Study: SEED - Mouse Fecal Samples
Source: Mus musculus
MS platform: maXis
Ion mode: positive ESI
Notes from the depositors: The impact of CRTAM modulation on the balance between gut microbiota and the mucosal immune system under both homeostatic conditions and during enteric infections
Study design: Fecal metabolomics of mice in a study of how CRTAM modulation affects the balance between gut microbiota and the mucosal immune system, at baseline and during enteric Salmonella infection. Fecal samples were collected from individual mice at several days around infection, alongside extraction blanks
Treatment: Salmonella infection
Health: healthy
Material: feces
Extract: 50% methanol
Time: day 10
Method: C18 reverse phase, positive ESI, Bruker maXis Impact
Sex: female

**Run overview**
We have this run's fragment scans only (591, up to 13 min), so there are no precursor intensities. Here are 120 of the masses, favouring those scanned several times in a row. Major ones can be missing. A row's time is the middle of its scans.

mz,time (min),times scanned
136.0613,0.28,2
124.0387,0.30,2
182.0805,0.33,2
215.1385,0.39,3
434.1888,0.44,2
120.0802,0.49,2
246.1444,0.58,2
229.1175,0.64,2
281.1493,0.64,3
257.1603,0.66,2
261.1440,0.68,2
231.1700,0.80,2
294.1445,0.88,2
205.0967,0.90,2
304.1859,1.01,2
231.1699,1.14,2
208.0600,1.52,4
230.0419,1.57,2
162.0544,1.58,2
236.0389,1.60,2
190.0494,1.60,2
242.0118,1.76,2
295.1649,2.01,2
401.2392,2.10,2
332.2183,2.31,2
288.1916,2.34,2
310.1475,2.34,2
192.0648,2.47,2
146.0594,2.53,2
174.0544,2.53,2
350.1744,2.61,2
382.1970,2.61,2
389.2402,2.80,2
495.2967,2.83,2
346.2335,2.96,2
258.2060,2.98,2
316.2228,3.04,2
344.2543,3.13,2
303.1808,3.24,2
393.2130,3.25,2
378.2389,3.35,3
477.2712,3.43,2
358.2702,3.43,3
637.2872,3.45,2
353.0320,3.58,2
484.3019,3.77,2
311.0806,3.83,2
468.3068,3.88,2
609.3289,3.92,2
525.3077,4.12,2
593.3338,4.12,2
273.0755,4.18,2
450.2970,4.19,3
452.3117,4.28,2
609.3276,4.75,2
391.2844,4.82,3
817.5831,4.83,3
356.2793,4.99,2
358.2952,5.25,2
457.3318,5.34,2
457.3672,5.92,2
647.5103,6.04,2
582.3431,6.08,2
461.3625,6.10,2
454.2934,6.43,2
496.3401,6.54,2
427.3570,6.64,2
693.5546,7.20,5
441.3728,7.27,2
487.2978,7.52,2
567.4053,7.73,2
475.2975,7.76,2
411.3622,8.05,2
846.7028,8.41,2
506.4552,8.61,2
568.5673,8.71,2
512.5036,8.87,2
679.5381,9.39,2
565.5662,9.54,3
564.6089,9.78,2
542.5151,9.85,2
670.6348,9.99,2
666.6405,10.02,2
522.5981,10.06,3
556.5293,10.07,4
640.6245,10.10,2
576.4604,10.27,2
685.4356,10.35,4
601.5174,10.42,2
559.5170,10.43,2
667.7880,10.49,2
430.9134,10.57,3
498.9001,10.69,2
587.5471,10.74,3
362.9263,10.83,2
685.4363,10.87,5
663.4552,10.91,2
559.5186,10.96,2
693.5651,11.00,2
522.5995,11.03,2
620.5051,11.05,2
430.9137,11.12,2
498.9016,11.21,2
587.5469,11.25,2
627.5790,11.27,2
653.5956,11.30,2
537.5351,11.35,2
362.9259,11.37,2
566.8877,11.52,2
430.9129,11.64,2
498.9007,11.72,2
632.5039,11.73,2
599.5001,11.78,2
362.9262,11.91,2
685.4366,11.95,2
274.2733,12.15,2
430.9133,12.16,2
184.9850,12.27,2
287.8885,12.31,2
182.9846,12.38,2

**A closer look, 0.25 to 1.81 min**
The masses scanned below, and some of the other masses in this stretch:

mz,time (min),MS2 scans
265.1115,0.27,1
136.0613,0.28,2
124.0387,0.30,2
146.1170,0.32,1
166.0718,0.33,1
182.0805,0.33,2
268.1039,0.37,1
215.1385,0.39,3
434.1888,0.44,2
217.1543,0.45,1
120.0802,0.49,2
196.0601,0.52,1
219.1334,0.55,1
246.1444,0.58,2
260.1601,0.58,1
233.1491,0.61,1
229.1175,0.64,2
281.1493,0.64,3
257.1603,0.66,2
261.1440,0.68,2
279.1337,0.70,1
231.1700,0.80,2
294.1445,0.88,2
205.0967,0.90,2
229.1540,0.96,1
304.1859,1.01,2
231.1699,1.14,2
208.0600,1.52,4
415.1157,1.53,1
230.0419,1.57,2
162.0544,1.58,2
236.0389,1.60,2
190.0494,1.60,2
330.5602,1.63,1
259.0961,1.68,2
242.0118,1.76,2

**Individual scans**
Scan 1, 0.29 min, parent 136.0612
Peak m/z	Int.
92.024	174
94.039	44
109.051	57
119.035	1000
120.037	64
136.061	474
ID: [M+H]+, C5H5N5, Nc1ncnc2[nH]cnc12, Adenine [level 2]. Compound class: Organoheterocyclic compounds > Imidazopyrimidines.
Annotated peaks:
- m/z 92.024 C4H2N3+ (CH4N2 lost)
- m/z 94.039 C4H4N3+ (CH2N2 lost)
- m/z 109.051 C4H5N4+ (HCN lost)
- m/z 119.035 C5H3N4+ (NH3 lost)
- m/z 136.061 precursor

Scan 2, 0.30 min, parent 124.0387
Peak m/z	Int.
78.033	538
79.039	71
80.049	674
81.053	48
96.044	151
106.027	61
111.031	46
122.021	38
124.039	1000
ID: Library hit: nicotinic acid; C6H5NO2; [M+H]+; O=C(O)c1cccnc1. Compound class: Pyridines and derivatives.
Annotated peaks:
- m/z 78.033 C5H4N+ (CH2O2 lost)
- m/z 80.049 C5H6N+ (CO2 lost)
- m/z 96.044 C5H6NO+ (CO lost)
- m/z 106.027 C6H4NO+ (H2O lost)
- m/z 124.039 precursor

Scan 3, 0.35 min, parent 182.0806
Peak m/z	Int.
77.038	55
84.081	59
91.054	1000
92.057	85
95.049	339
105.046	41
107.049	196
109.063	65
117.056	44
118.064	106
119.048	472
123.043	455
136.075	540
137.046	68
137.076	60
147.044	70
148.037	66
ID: [M+H]+, C9H11NO3, NC(Cc1ccc(O)cc1)C(=O)O, Tyrosine [level 2]. (Carboxylic acids and derivatives).
Annotated peaks:
- m/z 77.038 C6H5+ phenyl
- m/z 91.054 C7H7+ benzyl/tropylium
- m/z 95.049 C6H7O+ (piece *c1ccc(O)cc1)
- m/z 107.049 C7H7O+ hydroxybenzyl
- m/z 118.064 C8H8N+ (CH2O2 + H2O lost)
- m/z 119.048 C8H7O+ (CH5NO2 lost)
- m/z 123.043 C7H7O2+ (C2H5NO lost)
- m/z 136.075 C8H10NO+ tyrosine immonium
- m/z 147.044 C9H7O2+ (H2O + NH3 lost)

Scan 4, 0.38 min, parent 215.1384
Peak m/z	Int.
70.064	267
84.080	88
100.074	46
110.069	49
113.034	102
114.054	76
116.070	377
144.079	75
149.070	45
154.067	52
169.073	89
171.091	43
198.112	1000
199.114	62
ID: Ion C10H19N2O3+, likely [M+H]+ of C10H18N2O3; structure open. (p = 0.79). Class: Carboxylic acids and derivatives.
Annotated peaks:
- m/z 70.064 C4H8N+
- m/z 84.080 C5H10N+
- m/z 113.034 C4H5N2O2+
- m/z 114.054 C5H8NO2+
- m/z 116.070 C5H10NO2+ (C5H9NO lost)
- m/z 149.070 C8H9N2O+
- m/z 198.112 C10H16NO3+ (NH3 lost)

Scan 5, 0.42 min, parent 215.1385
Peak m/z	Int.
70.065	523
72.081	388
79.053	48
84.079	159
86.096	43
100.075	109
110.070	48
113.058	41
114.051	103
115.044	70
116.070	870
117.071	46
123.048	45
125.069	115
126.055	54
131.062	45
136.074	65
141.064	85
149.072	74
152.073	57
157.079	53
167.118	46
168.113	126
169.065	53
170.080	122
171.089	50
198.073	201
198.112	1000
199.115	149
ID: Ion C10H19N2O3+, likely [M+H]+ of C10H18N2O3; structure open. (p = 0.95). Class: Carboxylic acids and derivatives.
Annotated peaks:
- m/z 70.065 C4H8N+
- m/z 72.081 C4H10N+
- m/z 79.053 C6H7+
- m/z 86.096 C5H12N+
- m/z 100.075 C5H10NO+
- m/z 116.070 C5H10NO2+ (C5H9NO lost)
- m/z 126.055 C6H8NO2+ (C4H11NO lost)
- m/z 136.074 C8H10NO+
- m/z 167.118 C9H15N2O+ (CH4O2 lost)
- m/z 170.080 C8H12NO3+ (C2H7N lost)
- m/z 198.112 C10H16NO3+ (NH3 lost)
Chance of each structure for C10H18N2O3 [M+H]+:
- 1-(5-aminopentanoyl)pyrrolidine-2-carboxylic acid, NCCCCC(=O)N1CCCC1C(=O)O (in silico), p=0.19
- not listed, p=0.81

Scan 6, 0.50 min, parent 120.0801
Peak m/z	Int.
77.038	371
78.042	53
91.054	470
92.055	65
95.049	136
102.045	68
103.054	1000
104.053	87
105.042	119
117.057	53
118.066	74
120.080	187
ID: The ion is C8H10N+. (p = 1.00).
Annotated peaks:
- m/z 77.038 C6H5+ (C2H5N lost)
- m/z 91.054 C7H7+ (CH3N lost)
- m/z 103.054 C8H7+ (NH3 lost)
- m/z 120.080 precursor

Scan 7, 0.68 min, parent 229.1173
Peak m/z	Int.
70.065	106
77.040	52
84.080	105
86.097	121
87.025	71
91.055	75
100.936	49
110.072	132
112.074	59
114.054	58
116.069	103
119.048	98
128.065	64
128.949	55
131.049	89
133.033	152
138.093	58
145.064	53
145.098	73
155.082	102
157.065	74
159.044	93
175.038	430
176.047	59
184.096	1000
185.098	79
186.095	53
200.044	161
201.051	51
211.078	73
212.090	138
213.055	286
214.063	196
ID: Ion C10H17N2O4+, likely [M+H]+ of C10H16N2O4; structure open. (p = 0.90). Class: Carboxylic acids and derivatives.
Annotated peaks:
- m/z 70.065 C4H8N+
- m/z 84.080 C5H10N+
- m/z 86.097 C5H12N+
- m/z 91.055 C7H7+
- m/z 114.054 C5H8NO2+
- m/z 119.048 C8H7O+
- m/z 131.049 C9H7O+
- m/z 184.096 C9H14NO3+ (CH3NO lost)
- m/z 212.090 C10H14NO4+ (NH3 lost)
Chance of each structure for C10H16N2O4 [M+H]+:
- NC(=O)CCCC(=O)N1CCCC1C(=O)O (in silico), p=0.22
- CC(CC(N)=O)C(=O)N1CCCC1C(=O)O, p=0.04
- not listed, p=0.74

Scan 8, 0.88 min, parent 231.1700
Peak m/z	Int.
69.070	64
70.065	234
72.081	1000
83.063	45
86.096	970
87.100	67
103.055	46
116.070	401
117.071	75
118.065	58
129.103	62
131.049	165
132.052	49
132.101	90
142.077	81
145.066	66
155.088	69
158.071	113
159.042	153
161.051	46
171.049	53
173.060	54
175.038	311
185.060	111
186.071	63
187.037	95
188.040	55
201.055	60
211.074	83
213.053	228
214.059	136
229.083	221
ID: Ion C11H23N2O3+, likely [M+H]+ of C11H22N2O3; structure open. (p = 0.93). Class: Carboxylic acids and derivatives.
Annotated peaks:
- m/z 69.070 C5H9+
- m/z 70.065 C4H8N+
- m/z 72.081 C4H10N+
- m/z 86.096 C5H12N+
- m/z 116.070 C5H10NO2+
- m/z 118.065 C8H8N+
- m/z 132.101 C6H14NO2+ (C5H9NO lost)
Chance of each structure for C11H22N2O3 [M+H]+:
- Valylleucine, CC(C)CC(NC(=O)C(N)C(C)C)C(=O)O, p=0.08
- Leucylvaline, CC(C)CC(N)C(=O)NC(C(=O)O)C(C)C, p=0.05
- not listed, p=0.87

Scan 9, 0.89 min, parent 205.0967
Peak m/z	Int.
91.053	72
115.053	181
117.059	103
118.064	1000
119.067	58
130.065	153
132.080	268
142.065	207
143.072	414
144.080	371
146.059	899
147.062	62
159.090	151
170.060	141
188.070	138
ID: Level 2: Tryptophan | C11H12N2O2 | [M+H]+ | NC(Cc1c[nH]c2ccccc12)C(=O)O. (Organoheterocyclic compounds > Indoles and derivatives).
Annotated peaks:
- m/z 91.053 C7H7+
- m/z 115.053 C9H7+ (C2H6N2O2 lost)
- m/z 118.064 C8H8N+ (piece *c1c[nH]c2ccccc12)
- m/z 130.065 C9H8N+ indolylmethyl (quinolinium)
- m/z 132.080 C9H10N+ (piece *Cc1c[nH]c2ccccc12)
- m/z 142.065 C10H8N+ (CH5NO2 lost)
- m/z 143.072 C10H9N+•
- m/z 144.080 C10H10N+ (CH3NO2 lost)
- m/z 146.059 C9H8NO+ (C2H5NO lost)
- m/z 159.090 C10H11N2+ tryptophan immonium
- m/z 170.060 C11H8NO+ (H2O + NH3 lost)
- m/z 188.070 C11H10NO2+ (NH3 lost)

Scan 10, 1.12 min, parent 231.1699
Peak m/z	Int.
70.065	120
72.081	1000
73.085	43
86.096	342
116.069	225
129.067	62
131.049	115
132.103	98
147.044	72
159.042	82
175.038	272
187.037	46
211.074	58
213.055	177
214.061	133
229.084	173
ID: Ion C11H23N2O3+, likely [M+H]+ of C11H22N2O3; structure open. (p = 0.98). Class: Carboxylic acids and derivatives.
Annotated peaks:
- m/z 70.065 C4H8N+
- m/z 72.081 C4H10N+
- m/z 86.096 C5H12N+
Chance of each structure for C11H22N2O3 [M+H]+:
- Valylleucine, CC(C)CC(NC(=O)C(N)C(C)C)C(=O)O, p=0.08
- ValylIsoleucine, CCC(C)C(NC(=O)C(N)C(C)C)C(=O)O, p=0.04
- not listed, p=0.88

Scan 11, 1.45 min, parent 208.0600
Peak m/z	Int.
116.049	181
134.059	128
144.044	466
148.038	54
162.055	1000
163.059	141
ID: Ion C10H10NO4+, likely [M+H]+ of C10H9NO4; structure open. (p = 1.00). Class: Indoles and derivatives.
Annotated peaks:
- m/z 116.049 C8H6N+ (C2H4O4 lost)
- m/z 134.059 C8H8NO+ (C2H2O3 lost)
- m/z 144.044 C9H6NO+ (CH2O2 + H2O lost)
- m/z 162.055 C9H8NO2+ (CH2O2 lost)
Chance of each structure for C10H9NO4 [M+H]+:
- 2-(7-hydroxy-2-oxo-1,3-dihydroindol-3-yl)acetic acid, O=C(O)CC1C(=O)Nc2c(O)cccc21, p=0.14
- 2-(6-hydroxy-2-oxo-1,3-dihydroindol-3-yl)acetic acid, O=C(O)CC1C(=O)Nc2cc(O)ccc21, p=0.05
- 2-(5-hydroxy-2-oxo-1,3-dihydroindol-3-yl)acetic acid, O=C(O)CC1C(=O)Nc2ccc(O)cc21 (in silico), p=0.03
- not listed, p=0.78

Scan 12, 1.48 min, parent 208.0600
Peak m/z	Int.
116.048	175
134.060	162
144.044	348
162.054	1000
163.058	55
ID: The ion is C10H10NO4+. (p = 1.00). Class: Indoles and derivatives.
Annotated peaks:
- m/z 116.048 C8H6N+ (C2H4O4 lost)
- m/z 134.060 C8H8NO+ (C2H2O3 lost)
- m/z 144.044 C9H6NO+ (CH2O2 + H2O lost)
- m/z 162.054 C9H8NO2+ (CH2O2 lost)

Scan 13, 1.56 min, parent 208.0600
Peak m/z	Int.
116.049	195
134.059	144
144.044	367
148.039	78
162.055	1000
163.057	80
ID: The ion is C10H10NO4+. (p = 1.00). Class: Indoles and derivatives.
Annotated peaks:
- m/z 116.049 C8H6N+ (C2H4O4 lost)
- m/z 134.059 C8H8NO+ (C2H2O3 lost)
- m/z 144.044 C9H6NO+ (CH2O2 + H2O lost)
- m/z 148.039 C8H6NO2+ (C2H4O2 lost)
- m/z 162.055 C9H8NO2+ (CH2O2 lost)

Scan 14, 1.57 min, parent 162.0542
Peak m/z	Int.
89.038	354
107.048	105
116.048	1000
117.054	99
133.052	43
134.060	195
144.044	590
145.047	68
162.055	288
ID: The ion is C9H8NO2+. (p = 1.00). Class: Quinolines and derivatives.
Annotated peaks:
- m/z 89.038 C7H5+ (C2H3NO2 lost)
- m/z 107.048 C7H7O+ (C2HNO lost)
- m/z 116.048 C8H6N+ (CH2O2 lost)
- m/z 134.060 C8H8NO+ (CO lost)
- m/z 144.044 C9H6NO+ (H2O lost)
- m/z 162.055 precursor

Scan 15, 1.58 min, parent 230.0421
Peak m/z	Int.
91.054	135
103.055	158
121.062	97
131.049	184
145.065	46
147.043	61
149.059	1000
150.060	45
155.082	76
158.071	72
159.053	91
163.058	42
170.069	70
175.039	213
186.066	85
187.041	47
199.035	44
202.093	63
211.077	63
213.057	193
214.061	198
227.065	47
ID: Elutes with scan 11, and together they fit one molecule, C10H9NO4, as [M+H]+ there and [M+Na]+ here. The ion is then C10H9NNaO4+.
Annotated peaks:
- m/z 91.054 C7H7+
- m/z 103.055 C8H7+
- m/z 131.049 C9H7O+ (CH2NNaO3 lost)
- m/z 147.043 C9H7O2+ (CH2NNaO2 lost)
- m/z 149.059 C9H9O2+ (CNNaO2 lost)
- m/z 175.039 C10H7O3+ (H2NNaO lost)

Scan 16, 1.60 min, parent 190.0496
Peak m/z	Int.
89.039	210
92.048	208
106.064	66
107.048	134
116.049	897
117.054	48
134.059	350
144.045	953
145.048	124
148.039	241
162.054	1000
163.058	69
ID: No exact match. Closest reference: 3-Cyano-7-hydroxycoumarin, N#Cc1cc2ccc(O)cc2oc1=O ([M+H]+ 188.0342), shifted by +2.0157 (+H2). So [M+H]+ of C10H7NO3. Reads as two more hydrogens (a reduced form). Treat the relationship as a lead only.
Annotated peaks:
- m/z 106.064 C7H8N+ (C3O3 lost)
- m/z 107.048 C7H7O+ (C3HNO2 lost)
- m/z 116.049 C8H6N+ (C2H2O3 lost)
- m/z 134.059 C8H8NO+ (C2O2 lost)
- m/z 144.045 C9H6NO+ (CH2O2 lost)
- m/z 162.054 C9H8NO2+ (CO lost)

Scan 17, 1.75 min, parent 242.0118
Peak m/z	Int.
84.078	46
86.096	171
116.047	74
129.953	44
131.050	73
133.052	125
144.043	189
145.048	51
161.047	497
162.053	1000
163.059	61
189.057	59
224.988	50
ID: Ion C9H8NO5S+, likely [M+H]+ of C9H7NO5S; structure open. (p = 0.96).
Annotated peaks:
- m/z 133.052 C8H7NO+•
- m/z 144.043 C9H6NO+ (H2O4S lost)
- m/z 161.047 C9H7NO2+•
- m/z 162.053 C9H8NO2+ (SO3 lost)
Chance of each structure for C9H7NO5S [M+H]+:
- (2-oxo-1H-quinolin-8-yl) hydrogen sulfate, O=c1ccc2cccc(OS(=O)(=O)O)c2[nH]1, p=0.24
- (8-hydroxyquinolin-5-yl) hydrogen sulfate, O=S(=O)(O)Oc1ccc(O)c2ncccc12, p=0.10
- 2,8-Quinolinediol 2-sulfate, O=S(=O)(O)Oc1ccc2cccc(O)c2n1, p=0.03
- not listed, p=0.63

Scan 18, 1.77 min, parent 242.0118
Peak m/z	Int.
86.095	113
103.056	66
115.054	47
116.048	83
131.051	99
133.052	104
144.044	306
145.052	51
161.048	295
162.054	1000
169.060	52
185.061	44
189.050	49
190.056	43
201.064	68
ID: Neutral losses: SO3 to 162.054. Tentative formulas, best first: C9H8NO5S+, score 0.64. The first would be C9H7NO5S as [M+H]+. Assuming C9H8NO5S+: assigned ions: 162.054 C9H8NO2+, 144.044 C9H6NO+, 115.054 C9H7+.

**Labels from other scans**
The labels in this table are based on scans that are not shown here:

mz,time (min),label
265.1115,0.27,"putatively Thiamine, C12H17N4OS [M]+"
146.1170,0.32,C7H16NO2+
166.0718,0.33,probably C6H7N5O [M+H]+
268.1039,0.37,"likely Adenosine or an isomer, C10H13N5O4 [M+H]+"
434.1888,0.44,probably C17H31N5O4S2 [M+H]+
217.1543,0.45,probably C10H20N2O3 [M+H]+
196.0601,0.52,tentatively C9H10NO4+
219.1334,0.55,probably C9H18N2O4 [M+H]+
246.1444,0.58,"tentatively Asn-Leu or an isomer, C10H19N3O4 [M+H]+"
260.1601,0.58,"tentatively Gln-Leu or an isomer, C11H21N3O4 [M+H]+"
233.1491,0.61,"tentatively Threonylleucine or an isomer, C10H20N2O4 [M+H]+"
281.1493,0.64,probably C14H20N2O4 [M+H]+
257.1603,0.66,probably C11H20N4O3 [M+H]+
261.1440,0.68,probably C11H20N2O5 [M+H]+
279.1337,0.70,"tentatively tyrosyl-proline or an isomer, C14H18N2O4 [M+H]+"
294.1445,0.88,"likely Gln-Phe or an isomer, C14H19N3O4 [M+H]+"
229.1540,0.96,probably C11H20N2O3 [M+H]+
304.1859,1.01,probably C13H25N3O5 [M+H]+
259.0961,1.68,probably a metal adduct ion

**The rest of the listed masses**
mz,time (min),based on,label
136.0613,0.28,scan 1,"putatively Adenine, C5H5N5 [M+H]+"
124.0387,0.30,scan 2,"putatively nicotinic acid, C6H5NO2 [M+H]+"
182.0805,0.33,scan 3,"putatively Tyrosine, C9H11NO3 [M+H]+"
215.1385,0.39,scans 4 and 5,probably C10H18N2O3 [M+H]+
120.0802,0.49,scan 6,C8H10N+
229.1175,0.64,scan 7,probably C10H16N2O4 [M+H]+
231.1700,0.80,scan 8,probably C11H22N2O3 [M+H]+
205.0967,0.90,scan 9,"putatively Tryptophan, C11H12N2O2 [M+H]+"
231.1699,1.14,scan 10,probably C11H22N2O3 [M+H]+
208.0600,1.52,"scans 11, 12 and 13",probably C10H9NO4 [M+H]+
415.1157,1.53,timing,probably [2M+H]+ of the molecule that gives 208.0600 (C10H9NO4)
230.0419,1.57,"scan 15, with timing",probably [M+Na]+ of the molecule that gives 208.0600 (C10H9NO4)
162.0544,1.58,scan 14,C9H8NO2+
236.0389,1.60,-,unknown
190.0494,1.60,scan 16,probably C10H7NO3 [M+H]+
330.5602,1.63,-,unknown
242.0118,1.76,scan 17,probably C9H7NO5S [M+H]+

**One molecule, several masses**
- At 1.52 min, 3 masses probably come from one molecule, C10H9NO4: 208.0600 [M+H]+, 230.0419 [M+Na]+ and 415.1157 [2M+H]+.